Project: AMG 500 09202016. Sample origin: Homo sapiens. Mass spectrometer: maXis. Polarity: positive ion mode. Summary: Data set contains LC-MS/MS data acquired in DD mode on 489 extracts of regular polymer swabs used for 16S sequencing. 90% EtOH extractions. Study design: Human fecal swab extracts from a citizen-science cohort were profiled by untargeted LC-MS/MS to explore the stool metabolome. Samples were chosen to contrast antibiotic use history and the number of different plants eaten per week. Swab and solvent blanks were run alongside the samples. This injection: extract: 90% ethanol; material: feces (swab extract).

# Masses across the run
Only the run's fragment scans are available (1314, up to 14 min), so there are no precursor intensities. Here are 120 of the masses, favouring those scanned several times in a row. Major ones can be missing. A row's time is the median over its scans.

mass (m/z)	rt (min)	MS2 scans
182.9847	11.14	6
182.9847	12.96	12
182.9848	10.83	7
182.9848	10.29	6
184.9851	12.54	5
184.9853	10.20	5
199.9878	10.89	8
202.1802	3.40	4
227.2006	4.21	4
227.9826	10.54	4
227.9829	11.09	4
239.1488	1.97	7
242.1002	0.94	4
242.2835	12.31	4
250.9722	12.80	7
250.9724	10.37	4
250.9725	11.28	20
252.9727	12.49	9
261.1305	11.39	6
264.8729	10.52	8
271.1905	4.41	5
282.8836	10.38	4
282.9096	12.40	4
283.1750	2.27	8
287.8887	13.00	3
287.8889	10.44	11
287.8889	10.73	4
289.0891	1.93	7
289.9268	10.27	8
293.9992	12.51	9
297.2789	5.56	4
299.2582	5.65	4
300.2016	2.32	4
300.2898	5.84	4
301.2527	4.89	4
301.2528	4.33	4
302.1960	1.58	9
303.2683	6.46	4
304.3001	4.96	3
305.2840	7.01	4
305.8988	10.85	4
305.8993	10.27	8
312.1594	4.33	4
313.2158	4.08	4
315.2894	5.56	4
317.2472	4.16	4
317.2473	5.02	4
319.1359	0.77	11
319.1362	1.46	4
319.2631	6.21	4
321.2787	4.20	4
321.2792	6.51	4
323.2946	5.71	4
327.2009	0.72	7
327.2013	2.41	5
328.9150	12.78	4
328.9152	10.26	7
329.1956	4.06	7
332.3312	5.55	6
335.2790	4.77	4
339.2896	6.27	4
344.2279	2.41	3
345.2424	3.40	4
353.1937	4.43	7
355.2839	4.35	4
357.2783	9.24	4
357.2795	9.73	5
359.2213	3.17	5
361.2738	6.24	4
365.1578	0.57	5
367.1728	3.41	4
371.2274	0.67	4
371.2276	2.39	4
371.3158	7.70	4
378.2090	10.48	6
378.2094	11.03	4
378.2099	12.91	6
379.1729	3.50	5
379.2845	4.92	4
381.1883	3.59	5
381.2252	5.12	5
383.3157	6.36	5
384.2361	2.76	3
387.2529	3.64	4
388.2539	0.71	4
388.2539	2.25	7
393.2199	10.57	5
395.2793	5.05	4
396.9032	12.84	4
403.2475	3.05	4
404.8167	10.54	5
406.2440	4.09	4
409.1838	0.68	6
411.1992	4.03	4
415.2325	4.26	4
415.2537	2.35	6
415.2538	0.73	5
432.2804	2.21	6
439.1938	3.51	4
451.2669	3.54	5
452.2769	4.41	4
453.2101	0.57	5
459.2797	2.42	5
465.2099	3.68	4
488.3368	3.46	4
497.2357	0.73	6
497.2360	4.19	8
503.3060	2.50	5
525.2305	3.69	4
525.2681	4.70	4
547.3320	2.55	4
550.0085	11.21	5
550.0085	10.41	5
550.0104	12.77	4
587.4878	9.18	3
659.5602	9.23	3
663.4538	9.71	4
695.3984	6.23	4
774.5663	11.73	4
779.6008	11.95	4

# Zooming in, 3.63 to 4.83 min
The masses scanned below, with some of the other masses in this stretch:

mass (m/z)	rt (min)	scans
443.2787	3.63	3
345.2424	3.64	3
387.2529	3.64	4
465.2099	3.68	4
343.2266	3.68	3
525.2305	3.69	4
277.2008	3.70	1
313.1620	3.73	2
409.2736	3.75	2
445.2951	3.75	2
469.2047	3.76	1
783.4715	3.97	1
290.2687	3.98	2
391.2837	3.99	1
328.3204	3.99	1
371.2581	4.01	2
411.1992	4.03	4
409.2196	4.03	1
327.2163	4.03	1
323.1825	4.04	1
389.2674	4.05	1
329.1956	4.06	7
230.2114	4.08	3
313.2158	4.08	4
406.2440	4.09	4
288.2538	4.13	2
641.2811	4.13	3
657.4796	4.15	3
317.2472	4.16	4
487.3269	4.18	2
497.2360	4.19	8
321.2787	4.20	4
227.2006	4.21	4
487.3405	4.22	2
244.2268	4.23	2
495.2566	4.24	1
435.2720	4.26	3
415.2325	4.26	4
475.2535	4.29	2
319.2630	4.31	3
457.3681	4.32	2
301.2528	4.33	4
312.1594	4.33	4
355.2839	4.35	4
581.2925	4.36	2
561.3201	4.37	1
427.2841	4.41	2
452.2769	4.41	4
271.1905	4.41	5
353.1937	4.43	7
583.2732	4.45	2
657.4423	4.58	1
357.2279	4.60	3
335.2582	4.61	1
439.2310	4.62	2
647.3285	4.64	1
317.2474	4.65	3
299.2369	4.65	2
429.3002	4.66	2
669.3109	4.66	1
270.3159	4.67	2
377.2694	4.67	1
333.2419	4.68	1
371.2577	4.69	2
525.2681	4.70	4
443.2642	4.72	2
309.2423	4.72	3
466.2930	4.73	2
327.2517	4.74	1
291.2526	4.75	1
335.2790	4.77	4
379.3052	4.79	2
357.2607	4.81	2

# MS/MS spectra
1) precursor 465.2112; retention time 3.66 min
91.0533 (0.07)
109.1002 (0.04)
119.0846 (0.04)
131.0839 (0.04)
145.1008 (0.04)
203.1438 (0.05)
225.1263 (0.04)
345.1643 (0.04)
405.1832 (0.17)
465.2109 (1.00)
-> Ion formula probably C24H33O9+.

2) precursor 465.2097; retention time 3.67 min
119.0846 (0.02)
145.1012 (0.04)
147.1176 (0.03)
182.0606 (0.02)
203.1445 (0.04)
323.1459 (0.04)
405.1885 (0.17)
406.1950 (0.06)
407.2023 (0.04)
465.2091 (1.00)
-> Ion formula probably C22H34NaO9+. Confidence 0.85.
Peak assignments: 119.0846 C9H11+; 145.1012 C11H13+; 405.1885 C22H29O7+; 407.2023 C20H32NaO7+ loss of C2H2O2; 465.2091 C22H34NaO9+ (precursor)

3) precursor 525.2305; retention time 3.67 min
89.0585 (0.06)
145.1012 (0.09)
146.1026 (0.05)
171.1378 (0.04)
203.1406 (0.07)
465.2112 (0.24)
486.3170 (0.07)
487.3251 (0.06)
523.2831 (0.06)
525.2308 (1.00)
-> Ion formula probably C24H38NaO11+.

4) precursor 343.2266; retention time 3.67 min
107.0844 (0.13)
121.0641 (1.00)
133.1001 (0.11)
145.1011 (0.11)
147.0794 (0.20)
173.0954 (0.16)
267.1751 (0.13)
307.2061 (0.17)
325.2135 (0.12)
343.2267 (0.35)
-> Likely formula C22H30O3 ([M+H]+, ion C22H31O3+). Confidence 0.80.
Peak assignments: 107.0844 C8H11+; 121.0641 C8H9O+; 133.1001 C10H13+; 145.1011 C11H13+; 147.0794 C10H11O+; 173.0954 C12H13O+; 325.2135 C22H29O2+ loss of H2O; 343.2267 C22H31O3+ (precursor)

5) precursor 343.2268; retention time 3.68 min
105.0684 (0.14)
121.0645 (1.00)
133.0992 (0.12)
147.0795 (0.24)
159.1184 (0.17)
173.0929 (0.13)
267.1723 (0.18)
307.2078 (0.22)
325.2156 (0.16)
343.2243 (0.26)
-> Likely formula C22H30O3 ([M+H]+, ion C22H31O3+). This scan alone may not settle the call. Confidence 0.83.
Peak assignments: 105.0684 C8H9+; 121.0645 C8H9O+; 147.0795 C10H11O+; 267.1723 C19H23O+ loss of C3H8O2; 343.2243 C22H31O3+ (precursor)
Chance of each structure for C22H30O3 [M+H]+: Trimegestone, CC(O)C(=O)C1(C)CCC2C3CCC4=CC(=O)CCC4=C3CCC21C 0.30; boldenone propionate, CCC(=O)OC1CCC2C3CCC4=CC(=O)C=CC4(C)C3CCC12C 0.05; CC(C)C12CCC3C(CCC4=CC(=O)C=CC43C)C1CCC2C(=O)O 0.05; 3-oxo-23,24-bisnorchola-1,4-dien-22-oate, CC(C(=O)O)C1CCC2C3CCC4=CC(=O)C=CC4(C)C3CCC12C 0.04; other 0.56

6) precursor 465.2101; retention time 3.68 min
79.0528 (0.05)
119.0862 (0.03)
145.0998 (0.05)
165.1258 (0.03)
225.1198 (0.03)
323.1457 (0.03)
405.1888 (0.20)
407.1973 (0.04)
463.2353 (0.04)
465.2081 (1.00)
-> Ion formula probably C22H34NaO9+. This scan alone may not settle the call. Confidence 0.85.
Peak assignments: 79.0528 C6H7+; 145.0998 C11H13+; 165.1258 C11H17O+; 323.1457 C15H24NaO6+; 405.1888 C22H29O7+; 465.2081 C22H34NaO9+ (precursor)

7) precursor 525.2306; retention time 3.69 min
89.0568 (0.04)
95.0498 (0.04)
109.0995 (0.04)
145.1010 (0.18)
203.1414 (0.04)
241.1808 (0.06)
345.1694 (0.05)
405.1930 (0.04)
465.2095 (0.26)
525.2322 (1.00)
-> Not annotated.

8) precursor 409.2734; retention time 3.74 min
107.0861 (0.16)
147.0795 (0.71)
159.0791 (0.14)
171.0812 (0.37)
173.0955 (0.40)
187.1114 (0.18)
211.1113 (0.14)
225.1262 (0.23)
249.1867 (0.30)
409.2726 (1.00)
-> Small ions: 159.0791 C11H11O+.

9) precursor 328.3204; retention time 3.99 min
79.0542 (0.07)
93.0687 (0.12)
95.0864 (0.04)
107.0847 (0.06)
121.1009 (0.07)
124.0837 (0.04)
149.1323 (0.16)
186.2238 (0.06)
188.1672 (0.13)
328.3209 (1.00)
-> Ion formula probably C20H42NO2+.

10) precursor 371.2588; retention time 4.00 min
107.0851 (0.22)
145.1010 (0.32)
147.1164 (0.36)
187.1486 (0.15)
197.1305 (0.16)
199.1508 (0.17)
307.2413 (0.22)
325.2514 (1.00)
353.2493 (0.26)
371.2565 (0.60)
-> Ion formula C24H35O3+; adduct and structure open. Confidence 1.00.
Peak assignments: 107.0851 C8H11+; 145.1010 C11H13+; 147.1164 C11H15+; 197.1305 C15H17+; 307.2413 C23H31+ loss of CH2O2 + H2O; 325.2514 C23H33O+ loss of CH2O2; 371.2565 C24H35O3+ (precursor)
Chance of each structure: 3,12-Diketocholanic acid, CC(CCC(=O)O)C1CCC2C3CCC4CC(=O)CCC4(C)C3CC(=O)C12C as [M+H-H2O]+ 0.38; 3-alpha-7-beta-12-keto, CC(CCC(=O)O)C1CCC2C3C(O)CC4CC(O)CCC4(C)C3CC(=O)C12C as [M+H-2H2O]+ 0.03; other 0.59

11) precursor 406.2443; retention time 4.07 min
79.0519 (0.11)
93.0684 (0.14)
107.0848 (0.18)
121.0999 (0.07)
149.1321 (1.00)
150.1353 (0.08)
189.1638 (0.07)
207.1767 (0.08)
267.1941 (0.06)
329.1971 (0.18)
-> Likely formula C19H32O8 ([M+NH4]+, ion C19H36NO8+). Confidence 0.95.
Peak assignments: 93.0684 C7H9+; 107.0848 C8H11+; 121.0999 C9H13+; 149.1321 C11H17+; 267.1941 C16H27O3+

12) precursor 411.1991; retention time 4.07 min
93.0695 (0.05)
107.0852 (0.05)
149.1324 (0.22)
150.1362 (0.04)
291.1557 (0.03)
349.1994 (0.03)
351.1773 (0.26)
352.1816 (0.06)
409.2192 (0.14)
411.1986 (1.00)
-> Appears at about the same time as scan 11, and together they fit one molecule, C19H32O8, as [M+NH4]+ there and [M+Na]+ here. The ion is then C19H32NaO8+.
Peak assignments: 93.0695 C7H9+; 107.0852 C8H11+; 149.1324 C11H17+; 291.1557 C15H24NaO4+; 351.1773 C19H27O6+; 411.1986 C19H32NaO8+ (precursor)

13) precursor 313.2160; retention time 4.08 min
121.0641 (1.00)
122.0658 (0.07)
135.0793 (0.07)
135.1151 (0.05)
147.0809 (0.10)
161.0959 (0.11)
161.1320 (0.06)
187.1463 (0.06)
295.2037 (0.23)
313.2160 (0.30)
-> Likely formula C21H28O2 ([M+H]+, ion C21H29O2+). Confidence 0.90.
Peak assignments: 121.0641 C8H9O+; 135.0793 C9H11O+; 135.1151 C10H15+; 161.0959 C11H13O+; 161.1320 C12H17+; 187.1463 C14H19+; 295.2037 C21H27O+ loss of H2O; 313.2160 C21H29O2+ (precursor)
Chance of each structure for C21H28O2 [M+H]+: Delta(1)-progesterone, CC(=O)C1CCC2C3CCC4=CC(=O)C=CC4(C)C3CCC12C 0.48; CCCC12CCC3C(CCC4=CC(=O)C=CC43C)C1CCC2=O 0.05; 18-hydroxypregna-1,4,20-trien-3-one, C=CC1CCC2C3CCC4=CC(=O)C=CC4(C)C3CCC12CO 0.05; other 0.42

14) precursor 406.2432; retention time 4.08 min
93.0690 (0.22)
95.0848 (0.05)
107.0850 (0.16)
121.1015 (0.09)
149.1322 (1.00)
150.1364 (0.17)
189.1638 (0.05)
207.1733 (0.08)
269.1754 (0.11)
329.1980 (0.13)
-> Likely formula C19H32O8 ([M+NH4]+, ion C19H36NO8+). Confidence 0.94.
Peak assignments: 93.0690 C7H9+; 95.0848 C7H11+; 107.0850 C8H11+; 149.1322 C11H17+; 207.1733 C14H23O+; 269.1754 C18H23NO+•

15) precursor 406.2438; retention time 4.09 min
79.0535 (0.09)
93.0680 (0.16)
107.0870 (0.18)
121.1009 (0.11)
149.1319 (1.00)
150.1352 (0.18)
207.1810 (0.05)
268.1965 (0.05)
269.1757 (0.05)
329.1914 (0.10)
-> Likely formula C19H32O8 ([M+NH4]+, ion C19H36NO8+). This ion alone may not settle the call. Confidence 0.92.
Peak assignments: 79.0535 C6H7+; 121.1009 C9H13+; 149.1319 C11H17+

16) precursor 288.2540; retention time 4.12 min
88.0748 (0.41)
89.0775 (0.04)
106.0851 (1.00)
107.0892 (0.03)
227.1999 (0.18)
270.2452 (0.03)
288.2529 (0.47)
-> Lauryl diethanolamide, CCCCCCCCCCCC(=O)N(CCO)CCO or a close isomer (C16H33NO3, [M+H]+). Confidence 0.98.
Peak assignments: 88.0748 C4H10NO+; 106.0851 C4H12NO2+; 227.1999 C14H27O2+ loss of C2H7NO; 288.2529 C16H34NO3+ (precursor)
Chance of each structure for C16H33NO3 [M+H]+: Lauryl diethanolamide, CCCCCCCCCCCC(=O)N(CCO)CCO 0.16; other 0.84

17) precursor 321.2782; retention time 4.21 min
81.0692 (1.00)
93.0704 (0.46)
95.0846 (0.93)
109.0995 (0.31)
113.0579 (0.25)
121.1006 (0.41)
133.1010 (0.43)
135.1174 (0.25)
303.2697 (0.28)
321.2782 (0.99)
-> Ion formula C21H37O2+; adduct and structure open. Confidence 1.00.
Peak assignments: 81.0692 C6H9+; 95.0846 C7H11+; 121.1006 C9H13+; 133.1010 C10H13+; 321.2782 C21H37O2+ (precursor)

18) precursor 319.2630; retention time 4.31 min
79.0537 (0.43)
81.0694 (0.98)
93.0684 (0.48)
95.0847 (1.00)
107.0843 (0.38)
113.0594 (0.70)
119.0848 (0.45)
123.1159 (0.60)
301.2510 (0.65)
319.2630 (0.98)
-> Ion formula C21H35O2+; adduct and structure open. Confidence 1.00.
Peak assignments: 79.0537 C6H7+; 81.0694 C6H9+; 93.0684 C7H9+; 95.0847 C7H11+; 107.0843 C8H11+; 113.0594 C6H9O2+; 119.0848 C9H11+; 123.1159 C9H15+; 301.2510 C21H33O+ loss of H2O; 319.2630 C21H35O2+ (precursor)

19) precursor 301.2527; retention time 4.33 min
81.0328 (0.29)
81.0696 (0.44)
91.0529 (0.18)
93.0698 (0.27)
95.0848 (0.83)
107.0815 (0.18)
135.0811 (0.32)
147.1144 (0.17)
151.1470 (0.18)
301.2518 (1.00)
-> Ion formula C21H33O+; adduct and structure open. Confidence 0.98.
Peak assignments: 81.0328 C5H5O+; 81.0696 C6H9+; 91.0529 C7H7+; 93.0698 C7H9+; 95.0848 C7H11+; 151.1470 C11H19+; 301.2518 C21H33O+ (precursor)
Chance of each structure: Allylestrenol, C=CCC1(O)CCC2C3CCC4=CCCCC4C3CCC21C as [M+H]+ 0.21; CC12CCCC=C1CCC1C2CCC2(C)C(C3CO3)CCC12 as [M+H]+ 0.07; Pregnanetriol, CC(O)C1(O)CCC2C3CCC4CC(O)CCC4(C)C3CCC21C as [M+H-2H2O]+ 0.06; CC(O)C1CCC2C3CC=C4C=CCCC4(C)C3CCC12C as [M+H]+ 0.04; other 0.62

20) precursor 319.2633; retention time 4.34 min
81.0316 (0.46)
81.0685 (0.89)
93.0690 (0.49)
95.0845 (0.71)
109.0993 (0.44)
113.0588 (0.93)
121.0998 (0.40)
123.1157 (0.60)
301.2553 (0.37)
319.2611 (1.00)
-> Ion formula C21H35O2+; adduct and structure open. Confidence 1.00.
Peak assignments: 81.0685 C6H9+; 93.0690 C7H9+; 95.0845 C7H11+; 113.0588 C6H9O2+; 121.0998 C9H13+; 123.1157 C9H15+; 319.2611 C21H35O2+ (precursor)

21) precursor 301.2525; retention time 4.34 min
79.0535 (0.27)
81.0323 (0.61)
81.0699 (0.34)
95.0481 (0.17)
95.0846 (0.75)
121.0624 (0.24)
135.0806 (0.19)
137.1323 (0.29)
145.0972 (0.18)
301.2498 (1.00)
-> Ion formula C21H33O+; adduct and structure open. Confidence 0.99.
Peak assignments: 79.0535 C6H7+; 81.0323 C5H5O+; 81.0699 C6H9+; 95.0481 C6H7O+; 95.0846 C7H11+; 135.0806 C9H11O+; 137.1323 C10H17+; 301.2498 C21H33O+ (precursor)
Chance of each structure for C21H32O [M+H]+: Allylestrenol, C=CCC1(O)CCC2C3CCC4=CCCCC4C3CCC21C 0.33; CCC1(O)CCC2C3CC=C4C=CCCC4(C)C3CCC21C 0.14; CC1CC2=CCC3C4CCC(=O)C4(C)CCC3C2(C)CC1C 0.07; other 0.46

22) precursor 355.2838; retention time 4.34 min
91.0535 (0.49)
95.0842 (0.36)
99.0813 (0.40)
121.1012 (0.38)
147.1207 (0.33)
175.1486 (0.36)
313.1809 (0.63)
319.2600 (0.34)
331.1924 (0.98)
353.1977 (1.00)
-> Ion formula C21H39O4+; adduct and structure open. Some main peaks are unassigned, so the spectrum may be mixed.

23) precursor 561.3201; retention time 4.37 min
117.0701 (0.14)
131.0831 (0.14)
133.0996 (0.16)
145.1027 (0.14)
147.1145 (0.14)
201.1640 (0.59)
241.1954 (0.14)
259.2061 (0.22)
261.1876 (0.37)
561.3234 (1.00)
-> Not annotated.

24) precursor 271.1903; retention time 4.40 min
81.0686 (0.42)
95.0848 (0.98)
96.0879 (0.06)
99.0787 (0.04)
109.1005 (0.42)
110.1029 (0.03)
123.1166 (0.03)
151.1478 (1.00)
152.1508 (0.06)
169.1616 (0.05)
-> Likely formula C15H26O4 ([M+H]+, ion C15H27O4+). Confidence 0.92.
Peak assignments: 81.0686 C6H9+; 95.0848 C7H11+; 109.1005 C8H13+; 151.1478 C11H19+
Chance of each structure for C15H26O4 [M+H]+: [(Z)-2-acetyloxyundec-5-enyl] acetate, CCCCCC=CCCC(COC(C)=O)OC(C)=O 0.08; CC(=O)OCCC1C(C)(C)CCCC1(C)OC(C)=O 0.04; CCCCCC=CCC(CCOC(C)=O)OC(C)=O (in silico) 0.03; other 0.85

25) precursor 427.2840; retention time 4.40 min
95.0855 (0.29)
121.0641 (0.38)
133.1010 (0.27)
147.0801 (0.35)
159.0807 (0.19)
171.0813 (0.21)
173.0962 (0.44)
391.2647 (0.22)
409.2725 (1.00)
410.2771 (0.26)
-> Ion formula C27H39O4+; adduct and structure open. Confidence 0.91.
Peak assignments: 95.0855 C7H11+; 121.0641 C8H9O+; 133.1010 C10H13+; 147.0801 C10H11O+; 409.2725 C27H37O3+ loss of H2O

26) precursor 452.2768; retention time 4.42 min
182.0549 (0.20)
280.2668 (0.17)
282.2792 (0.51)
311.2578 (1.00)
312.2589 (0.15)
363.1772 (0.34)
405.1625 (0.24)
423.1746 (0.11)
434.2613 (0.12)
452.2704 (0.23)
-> LPE 16:1, C21H42NO7P, [M+H]+; lysophosphatidylethanolamine by its class-specific fragments.

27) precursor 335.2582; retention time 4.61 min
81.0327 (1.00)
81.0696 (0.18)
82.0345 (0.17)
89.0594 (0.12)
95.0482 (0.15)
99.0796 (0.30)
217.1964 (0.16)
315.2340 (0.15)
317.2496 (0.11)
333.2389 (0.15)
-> Ion formula C21H35O3+; adduct and structure open. Confidence 0.98.
Peak assignments: 81.0327 C5H5O+; 81.0696 C6H9+; 95.0482 C6H7O+; 99.0796 C6H11O+

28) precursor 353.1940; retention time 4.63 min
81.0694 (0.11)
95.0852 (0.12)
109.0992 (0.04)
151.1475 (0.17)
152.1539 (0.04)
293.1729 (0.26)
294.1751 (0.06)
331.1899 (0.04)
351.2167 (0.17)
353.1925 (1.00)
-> Likely formula C17H30O6 ([M+Na]+, ion C17H30NaO6+). Confidence 0.94.
Peak assignments: 81.0694 C6H9+; 95.0852 C7H11+; 151.1475 C11H19+; 293.1729 C17H25O4+; 353.1925 C17H30NaO6+ (precursor)
Chance of each structure for C17H30O6 [M+Na]+: (3,7-diacetyloxy-2,8-dimethylnonan-5-yl) acetate, CC(=O)OC(CC(OC(C)=O)C(C)C)CC(OC(C)=O)C(C)C 0.11; 2,2-bis(acetyloxymethyl)nonyl acetate, CCCCCCCC(COC(C)=O)(COC(C)=O)COC(C)=O 0.11; other 0.78

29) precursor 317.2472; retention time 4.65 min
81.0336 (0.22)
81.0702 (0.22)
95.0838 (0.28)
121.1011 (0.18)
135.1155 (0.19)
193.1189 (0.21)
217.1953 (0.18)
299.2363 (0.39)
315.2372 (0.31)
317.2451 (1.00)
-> Ion formula C21H33O2+; adduct and structure open.

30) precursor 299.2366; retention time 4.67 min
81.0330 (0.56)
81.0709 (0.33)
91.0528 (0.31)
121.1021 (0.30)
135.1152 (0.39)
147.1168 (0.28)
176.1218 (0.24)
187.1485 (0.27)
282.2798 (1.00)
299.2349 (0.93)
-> Ion formula C21H31O+; adduct and structure open. This ion alone may not settle the call.

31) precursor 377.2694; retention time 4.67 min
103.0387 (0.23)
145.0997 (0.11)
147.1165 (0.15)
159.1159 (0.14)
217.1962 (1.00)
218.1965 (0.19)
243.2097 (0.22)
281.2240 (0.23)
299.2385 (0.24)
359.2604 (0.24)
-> Small ions: 159.1159 C12H15+, 147.1165 C11H15+, 103.0387 C4H7O3+.

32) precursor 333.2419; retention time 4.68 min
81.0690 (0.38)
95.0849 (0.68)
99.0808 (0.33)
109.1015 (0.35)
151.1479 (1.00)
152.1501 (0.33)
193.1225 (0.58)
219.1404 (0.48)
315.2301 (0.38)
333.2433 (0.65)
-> Precursor loses H2O to 315.2301. Small ions: 95.0849 C7H11+, 81.0690 C6H9+.

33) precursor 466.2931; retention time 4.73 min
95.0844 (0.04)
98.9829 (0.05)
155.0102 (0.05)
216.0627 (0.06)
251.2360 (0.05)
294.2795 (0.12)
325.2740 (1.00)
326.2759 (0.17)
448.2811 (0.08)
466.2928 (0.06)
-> Lipid: LPE 17:1 (C22H44NO7P, [M+H]+).
Peak assignments: 95.0844 C7H11+; 98.9829 H4O4P+; 155.0102 C3H8O5P+; 216.0627 C5H15NO6P+; 251.2360 C17H31O+; 448.2811 C22H43NO6P+ loss of H2O; 466.2928 C22H45NO7P+ (precursor)

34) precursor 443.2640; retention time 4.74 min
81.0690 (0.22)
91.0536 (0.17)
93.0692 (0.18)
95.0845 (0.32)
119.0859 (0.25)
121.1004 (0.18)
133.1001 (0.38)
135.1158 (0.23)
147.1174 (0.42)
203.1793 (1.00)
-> Likely formula C23H38O8 ([M+H]+, ion C23H39O8+). Confidence 0.91.
Peak assignments: 81.0690 C6H9+; 91.0536 C7H7+; 93.0692 C7H9+; 95.0845 C7H11+; 121.1004 C9H13+; 133.1001 C10H13+; 135.1158 C10H15+; 203.1793 C15H23+

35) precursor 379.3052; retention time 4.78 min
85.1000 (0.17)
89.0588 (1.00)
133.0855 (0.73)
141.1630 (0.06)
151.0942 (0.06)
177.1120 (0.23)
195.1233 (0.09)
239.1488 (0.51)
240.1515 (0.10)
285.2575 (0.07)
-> Likely formula C20H42O6 ([M+H]+, ion C20H43O6+). Confidence 0.96. Class: Organooxygen compounds.
Peak assignments: 85.1000 C6H13+; 89.0588 C4H9O2+; 133.0855 C6H13O3+; 141.1630 C10H21+; 177.1120 C8H17O4+
Chance of each structure for C20H42O6 [M+H]+: 2-[2-[2-[2-(2-decoxyethoxy)ethoxy]ethoxy]ethoxy]ethanol, CCCCCCCCCCOCCOCCOCCOCCOCCO 0.43; CCCCCCCCC(C)OCCOCCOCCOCCOCCO 0.17; CCCCCCC(C)CCOCCOCCOCCOCCOCCO 0.04; other 0.36

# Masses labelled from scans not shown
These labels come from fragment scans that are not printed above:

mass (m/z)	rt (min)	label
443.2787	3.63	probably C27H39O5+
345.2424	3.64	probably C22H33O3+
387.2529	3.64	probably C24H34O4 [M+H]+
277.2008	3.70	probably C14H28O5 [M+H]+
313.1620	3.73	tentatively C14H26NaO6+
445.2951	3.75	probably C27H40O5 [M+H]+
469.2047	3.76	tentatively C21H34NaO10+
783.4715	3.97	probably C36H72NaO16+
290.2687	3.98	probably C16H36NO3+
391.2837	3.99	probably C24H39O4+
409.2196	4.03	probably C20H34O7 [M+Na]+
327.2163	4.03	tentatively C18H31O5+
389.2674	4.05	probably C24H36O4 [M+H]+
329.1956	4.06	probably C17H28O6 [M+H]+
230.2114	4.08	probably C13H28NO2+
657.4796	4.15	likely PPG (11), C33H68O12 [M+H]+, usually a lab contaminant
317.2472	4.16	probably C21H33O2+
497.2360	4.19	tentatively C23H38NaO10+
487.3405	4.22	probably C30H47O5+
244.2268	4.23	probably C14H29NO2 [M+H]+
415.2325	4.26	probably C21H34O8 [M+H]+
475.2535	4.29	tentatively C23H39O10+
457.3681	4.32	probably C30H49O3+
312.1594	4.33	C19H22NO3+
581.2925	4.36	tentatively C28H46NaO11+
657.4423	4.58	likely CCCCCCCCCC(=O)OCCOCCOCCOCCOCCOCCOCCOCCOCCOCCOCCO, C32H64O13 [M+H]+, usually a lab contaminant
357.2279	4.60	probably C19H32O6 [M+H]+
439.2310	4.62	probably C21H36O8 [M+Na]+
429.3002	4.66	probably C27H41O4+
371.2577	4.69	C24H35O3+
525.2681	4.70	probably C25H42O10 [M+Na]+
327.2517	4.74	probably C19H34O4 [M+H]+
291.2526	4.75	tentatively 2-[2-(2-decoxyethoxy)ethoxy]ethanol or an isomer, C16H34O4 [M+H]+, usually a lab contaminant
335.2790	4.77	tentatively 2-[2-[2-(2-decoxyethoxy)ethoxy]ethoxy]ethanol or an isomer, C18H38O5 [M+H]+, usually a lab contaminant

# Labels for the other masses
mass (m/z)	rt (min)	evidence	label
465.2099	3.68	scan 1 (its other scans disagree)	tentatively C24H33O9+
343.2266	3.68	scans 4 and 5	probably C22H30O3 [M+H]+
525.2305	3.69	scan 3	tentatively C24H38NaO11+
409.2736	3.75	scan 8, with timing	probably [M+H-2H2O]+ of the molecule that gives 445.2951 (C27H40O5)
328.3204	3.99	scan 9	tentatively C20H42NO2+
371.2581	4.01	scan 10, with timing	probably [M+H-H2O]+ of the molecule that gives 389.2674 (C24H36O4)
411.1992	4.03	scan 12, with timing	probably [M+Na]+ of the molecule that gives 406.2440 (C19H32O8)
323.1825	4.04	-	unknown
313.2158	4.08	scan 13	probably C21H28O2 [M+H]+
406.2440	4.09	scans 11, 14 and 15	probably C19H32O8 [M+NH4]+
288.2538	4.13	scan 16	Lauryl diethanolamide or an isomer, C16H33NO3 [M+H]+, usually a lab contaminant
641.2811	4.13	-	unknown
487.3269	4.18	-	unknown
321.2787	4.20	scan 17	C21H37O2+
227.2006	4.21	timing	probably [M+H-NH3]+ of the molecule that gives 244.2268 (C14H29NO2)
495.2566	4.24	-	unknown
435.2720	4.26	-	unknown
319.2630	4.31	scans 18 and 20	C21H35O2+
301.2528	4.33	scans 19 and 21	C21H33O+
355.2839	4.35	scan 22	probably C21H39O4+ (the spectrum may be mixed)
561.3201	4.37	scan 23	unknown
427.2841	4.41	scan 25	C27H39O4+
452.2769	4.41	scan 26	LPE 16:1, C21H42NO7P [M+H]+
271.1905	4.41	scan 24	probably C15H26O4 [M+H]+
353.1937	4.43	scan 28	probably C17H30O6 [M+Na]+
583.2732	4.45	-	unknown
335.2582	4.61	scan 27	C21H35O3+
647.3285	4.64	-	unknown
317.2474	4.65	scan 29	probably C21H33O2+
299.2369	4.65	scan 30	probably C21H31O+
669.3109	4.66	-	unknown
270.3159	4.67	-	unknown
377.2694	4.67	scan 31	unknown
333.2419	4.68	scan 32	unknown
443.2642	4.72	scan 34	probably C23H38O8 [M+H]+
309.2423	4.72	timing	probably [M+H-H2O]+ of the molecule that gives 327.2517 (C19H34O4)
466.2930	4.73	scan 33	LPE 17:1, C22H44NO7P [M+H]+
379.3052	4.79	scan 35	probably C20H42O6 [M+H]+
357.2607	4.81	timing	probably [M+Na]+ of the molecule that gives 335.2790 (C18H38O5), usually a lab contaminant

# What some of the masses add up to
- At 3.75 min, 2 masses probably come from one molecule, C27H40O5: 445.2951 [M+H]+ and 409.2736 [M+H-2H2O]+.
- At 4.05 min, 2 masses probably come from one molecule, C24H36O4: 389.2674 [M+H]+ and 371.2581 [M+H-H2O]+.
- At 4.09 min, 2 masses probably come from one molecule, C19H32O8: 406.2440 [M+NH4]+ and 411.1992 [M+Na]+.
- At 4.23 min, 2 masses probably come from one molecule, C14H29NO2: 244.2268 [M+H]+ and 227.2006 [M+H-NH3]+.
- At 4.74 min, 2 masses probably come from one molecule, C19H34O4: 327.2517 [M+H]+ and 309.2423 [M+H-H2O]+.
- At 4.77 min, 2 masses probably come from one molecule, tentatively 2-[2-[2-(2-decoxyethoxy)ethoxy]ethoxy]ethanol or an isomer (C18H38O5), usually a lab contaminant: 335.2790 [M+H]+ and 357.2607 [M+Na]+.